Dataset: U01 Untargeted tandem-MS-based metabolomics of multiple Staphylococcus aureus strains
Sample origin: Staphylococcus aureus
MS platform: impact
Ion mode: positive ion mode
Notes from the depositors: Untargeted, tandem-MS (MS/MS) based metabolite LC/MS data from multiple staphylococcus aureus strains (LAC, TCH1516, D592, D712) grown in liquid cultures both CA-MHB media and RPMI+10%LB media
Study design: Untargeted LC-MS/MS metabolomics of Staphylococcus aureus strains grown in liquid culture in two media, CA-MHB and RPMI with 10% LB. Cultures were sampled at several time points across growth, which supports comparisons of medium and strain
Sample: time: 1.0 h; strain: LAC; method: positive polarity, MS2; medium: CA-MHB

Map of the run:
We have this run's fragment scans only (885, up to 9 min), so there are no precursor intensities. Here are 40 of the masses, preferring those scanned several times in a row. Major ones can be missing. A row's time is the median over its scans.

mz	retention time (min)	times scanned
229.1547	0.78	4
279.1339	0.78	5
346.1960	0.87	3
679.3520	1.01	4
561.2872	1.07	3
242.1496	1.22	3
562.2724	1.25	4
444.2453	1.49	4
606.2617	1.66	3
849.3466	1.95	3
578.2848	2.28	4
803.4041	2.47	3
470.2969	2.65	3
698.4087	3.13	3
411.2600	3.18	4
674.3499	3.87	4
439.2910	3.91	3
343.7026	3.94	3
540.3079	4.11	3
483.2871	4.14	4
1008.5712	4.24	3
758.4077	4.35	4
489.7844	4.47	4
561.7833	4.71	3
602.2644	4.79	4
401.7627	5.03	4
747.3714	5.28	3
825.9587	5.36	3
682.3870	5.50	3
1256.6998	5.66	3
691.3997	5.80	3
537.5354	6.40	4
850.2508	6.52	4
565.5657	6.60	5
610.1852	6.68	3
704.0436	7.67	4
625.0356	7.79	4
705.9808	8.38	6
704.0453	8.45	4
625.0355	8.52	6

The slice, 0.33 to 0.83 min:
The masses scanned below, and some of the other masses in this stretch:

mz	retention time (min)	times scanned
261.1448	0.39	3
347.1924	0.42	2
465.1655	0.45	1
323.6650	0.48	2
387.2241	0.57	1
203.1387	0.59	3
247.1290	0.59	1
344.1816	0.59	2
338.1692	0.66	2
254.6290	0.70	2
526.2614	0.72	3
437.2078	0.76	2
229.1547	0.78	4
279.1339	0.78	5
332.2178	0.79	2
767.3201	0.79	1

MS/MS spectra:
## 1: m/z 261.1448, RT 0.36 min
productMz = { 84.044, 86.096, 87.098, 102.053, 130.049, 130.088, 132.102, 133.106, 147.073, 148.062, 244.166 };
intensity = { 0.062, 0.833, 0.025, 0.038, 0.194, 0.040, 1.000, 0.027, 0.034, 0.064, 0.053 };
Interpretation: C11H21N2O5+; most likely C11H20N2O5 as [M+H]+. No structure assigned. Confidence 0.99. Likely class: Carboxylic acids and derivatives.
Assigned peaks:
132.102 C6H14NO2+
130.049 C5H8NO3+
86.096 C5H12N+
84.044 C4H6NO+
Candidates for C11H20N2O5 [M+H]+, with the chance of each:
gamma-Glutamylleucine, CC(C)CC(NC(=O)CCC(N)C(=O)O)C(=O)O (0.22)
gamma-Glu-Ile, CCC(C)C(NC(=O)CCC(N)C(=O)O)C(=O)O (0.09)
2-[[(4S)-4-amino-4-carboxybutanoyl]amino]hexanoic acid, CCCCC(NC(=O)CCC(N)C(=O)O)C(=O)O (0.05)
Glu-Leu, CC(C)CC(NC(=O)C(N)CCC(=O)O)C(=O)O (0.04)
not listed (0.60)

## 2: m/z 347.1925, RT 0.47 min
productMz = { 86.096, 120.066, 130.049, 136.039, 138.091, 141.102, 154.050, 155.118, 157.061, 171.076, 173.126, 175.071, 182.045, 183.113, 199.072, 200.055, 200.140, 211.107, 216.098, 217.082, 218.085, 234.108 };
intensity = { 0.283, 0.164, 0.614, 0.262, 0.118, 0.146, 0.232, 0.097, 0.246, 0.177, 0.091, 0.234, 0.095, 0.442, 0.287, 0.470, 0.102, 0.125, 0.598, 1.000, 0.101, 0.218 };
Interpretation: C14H27N4O6+; most likely C14H26N4O6 as [M+H]+. No structure assigned. Confidence 0.98. Likely class: Polypeptides.
Assigned peaks:
234.108 C8H16N3O5+
217.082 C8H13N2O5+
216.098 C8H14N3O4+
211.107 C10H15N2O3+
200.055 C8H10NO5+
199.072 C8H11N2O4+
183.113 C9H15N2O2+
182.045 C8H8NO4+
175.071 C6H11N2O4+
173.126 C8H17N2O2+
171.076 C7H11N2O3+
157.061 C6H9N2O3+
155.118 C8H15N2O+
154.050 C7H8NO3+
141.102 C7H13N2O+
138.091 C8H12NO+
136.039 C7H6NO2+
130.049 C5H8NO3+
120.066 C4H10NO3+
86.096 C5H12N+
Candidates for C14H26N4O6 [M+H]+, with the chance of each:
Ile-Asn-Thr, CCC(C)C(N)C(=O)NC(CC(N)=O)C(=O)NC(C(=O)O)C(C)O (0.10)
Leu-Asn-Thr, CC(C)CC(N)C(=O)NC(CC(N)=O)C(=O)NC(C(=O)O)C(C)O (0.08)
not listed (0.82)

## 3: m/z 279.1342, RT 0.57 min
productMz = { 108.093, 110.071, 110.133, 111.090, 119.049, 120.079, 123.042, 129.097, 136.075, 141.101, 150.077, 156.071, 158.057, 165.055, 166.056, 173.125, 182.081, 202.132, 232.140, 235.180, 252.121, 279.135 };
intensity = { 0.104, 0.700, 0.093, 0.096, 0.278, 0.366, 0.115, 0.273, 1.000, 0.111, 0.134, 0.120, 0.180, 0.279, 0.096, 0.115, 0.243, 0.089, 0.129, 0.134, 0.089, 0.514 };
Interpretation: C14H19N2O4+ fits the precursor's mass; [M+H]+ of C14H18N2O4. Structure not assigned.
Assigned peaks:
279.135 precursor
252.121 C13H18NO4+ (HCN lost)
182.081 C9H12NO3+ (C5H7NO lost)
141.101 C7H13N2O+
136.075 C8H10NO+
123.042 C7H7O2+
120.079 C8H10N+
119.049 C8H7O+
111.090 C6H11N2+

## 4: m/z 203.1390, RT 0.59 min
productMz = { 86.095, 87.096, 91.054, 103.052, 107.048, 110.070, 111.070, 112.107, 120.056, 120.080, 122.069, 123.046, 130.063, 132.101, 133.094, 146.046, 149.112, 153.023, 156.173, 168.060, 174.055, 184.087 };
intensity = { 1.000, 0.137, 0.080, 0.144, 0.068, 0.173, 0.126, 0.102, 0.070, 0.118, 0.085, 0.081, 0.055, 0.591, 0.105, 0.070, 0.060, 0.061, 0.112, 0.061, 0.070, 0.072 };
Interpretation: C9H19N2O3+; most likely C9H18N2O3 as [M+H]+. No structure assigned. Confidence 0.95. Likely class: Carboxylic acids and derivatives.
Assigned peaks:
132.101 C6H14NO2+ (C3H5NO lost)
120.080 C8H10N+
107.048 C7H7O+
91.054 C7H7+
86.095 C5H12N+
Candidates for C9H18N2O3 [M+H]+, with the chance of each:
Ala-Leu, CC(C)CC(NC(=O)C(C)N)C(=O)O (0.34)
Ala-Ile, CCC(C)C(NC(=O)C(C)N)C(=O)O (0.09)
H-Beta-Ala-Leu-OH, CC(C)CC(NC(=O)CCN)C(=O)O (0.08)
not listed (0.49)

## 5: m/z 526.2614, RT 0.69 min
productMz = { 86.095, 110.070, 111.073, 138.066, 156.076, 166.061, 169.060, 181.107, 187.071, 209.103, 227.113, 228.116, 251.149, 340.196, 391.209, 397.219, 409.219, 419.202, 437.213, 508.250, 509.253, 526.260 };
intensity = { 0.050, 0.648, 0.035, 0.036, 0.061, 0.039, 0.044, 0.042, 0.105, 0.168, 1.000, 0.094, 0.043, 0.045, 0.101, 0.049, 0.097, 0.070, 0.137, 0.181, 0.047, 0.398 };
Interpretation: C22H36N7O8+; most likely C22H35N7O8 as [M+H]+. No structure assigned. Confidence 0.95. Likely class: Polypeptides.
Assigned peaks:
526.260 precursor
508.250 C22H34N7O7+ (H2O lost)
437.213 C19H29N6O6+ (C3H7NO2 lost)
419.202 C19H27N6O5+
409.219 C18H29N6O5+
391.209 C18H27N6O4+
227.113 C9H15N4O3+
169.060 C7H9N2O3+
156.076 C6H10N3O2+
110.070 C5H8N3+
86.095 C5H12N+
Candidates for C22H35N7O8 [M+H]+, with the chance of each:
CCC(C)C(NC(=O)CNC(=O)C(N)CCC(=O)O)C(=O)NC(Cc1cnc[nH]1)C(=O)NC(C)C(=O)O (in silico) (0.14)
CC(C)CC(NC(=O)CNC(=O)C(N)CCC(=O)O)C(=O)NC(Cc1cnc[nH]1)C(=O)NC(C)C(=O)O (0.08)
not listed (0.78)

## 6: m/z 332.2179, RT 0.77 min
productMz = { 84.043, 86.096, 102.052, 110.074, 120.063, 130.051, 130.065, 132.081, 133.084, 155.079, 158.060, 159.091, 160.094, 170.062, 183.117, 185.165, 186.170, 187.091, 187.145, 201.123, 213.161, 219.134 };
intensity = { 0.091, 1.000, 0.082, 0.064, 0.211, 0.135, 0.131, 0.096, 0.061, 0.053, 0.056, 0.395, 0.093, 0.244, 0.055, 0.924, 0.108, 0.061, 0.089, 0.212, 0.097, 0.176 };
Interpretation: C15H30N3O5+; most likely C15H29N3O5 as [M+H]+. No structure assigned. Confidence 0.94.
Assigned peaks:
219.134 C9H19N2O4+
201.123 C9H17N2O3+
185.165 C10H21N2O+
183.117 C14H15+
159.091 C10H11N2+
158.060 C10H8NO+
133.084 C6H13O3+
132.081 C9H10N+
130.065 C9H8N+
86.096 C5H12N+
84.043 C4H6NO+

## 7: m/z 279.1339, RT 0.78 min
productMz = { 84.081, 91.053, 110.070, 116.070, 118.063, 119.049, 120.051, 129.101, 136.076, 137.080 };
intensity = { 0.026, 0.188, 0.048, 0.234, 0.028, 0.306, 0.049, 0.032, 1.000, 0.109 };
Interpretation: tyrosyl-proline, NC(Cc1ccc(O)cc1)C(=O)N1CCCC1C(=O)O or a close isomer (C14H18N2O4, [M+H]+). Confidence 0.95. Likely class: Carboxylic acids and derivatives.
Assigned peaks:
136.076 C8H10NO+
119.049 C8H7O+
116.070 C5H10NO2+
91.053 C7H7+

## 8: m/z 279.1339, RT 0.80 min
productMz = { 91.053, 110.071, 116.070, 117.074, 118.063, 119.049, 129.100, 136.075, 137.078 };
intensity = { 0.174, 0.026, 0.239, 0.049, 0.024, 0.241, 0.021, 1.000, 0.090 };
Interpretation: Formula C14H18N2O4, ion [M+H]+. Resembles tyrosyl-proline (NC(Cc1ccc(O)cc1)C(=O)N1CCCC1C(=O)O) but not peak for peak; possibly an isomer.
Assigned peaks:
136.075 C8H10NO+
119.049 C8H7O+
116.070 C5H10NO2+
91.053 C7H7+

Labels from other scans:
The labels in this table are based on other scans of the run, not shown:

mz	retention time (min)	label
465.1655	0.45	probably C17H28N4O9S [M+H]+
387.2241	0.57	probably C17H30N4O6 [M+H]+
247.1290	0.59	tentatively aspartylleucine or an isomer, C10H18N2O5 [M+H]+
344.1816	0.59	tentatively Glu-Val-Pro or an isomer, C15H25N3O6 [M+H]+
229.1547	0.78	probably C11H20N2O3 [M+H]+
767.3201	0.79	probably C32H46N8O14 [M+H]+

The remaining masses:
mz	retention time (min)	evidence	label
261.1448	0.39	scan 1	probably C11H20N2O5 [M+H]+
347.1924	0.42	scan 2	probably C14H26N4O6 [M+H]+
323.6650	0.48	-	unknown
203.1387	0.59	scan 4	probably C9H18N2O3 [M+H]+
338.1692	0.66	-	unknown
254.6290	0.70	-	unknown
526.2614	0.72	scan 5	probably C22H35N7O8 [M+H]+
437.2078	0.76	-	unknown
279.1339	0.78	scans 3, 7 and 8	tyrosyl-proline or an isomer, C14H18N2O4 [M+H]+
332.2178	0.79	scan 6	probably C15H29N3O5 [M+H]+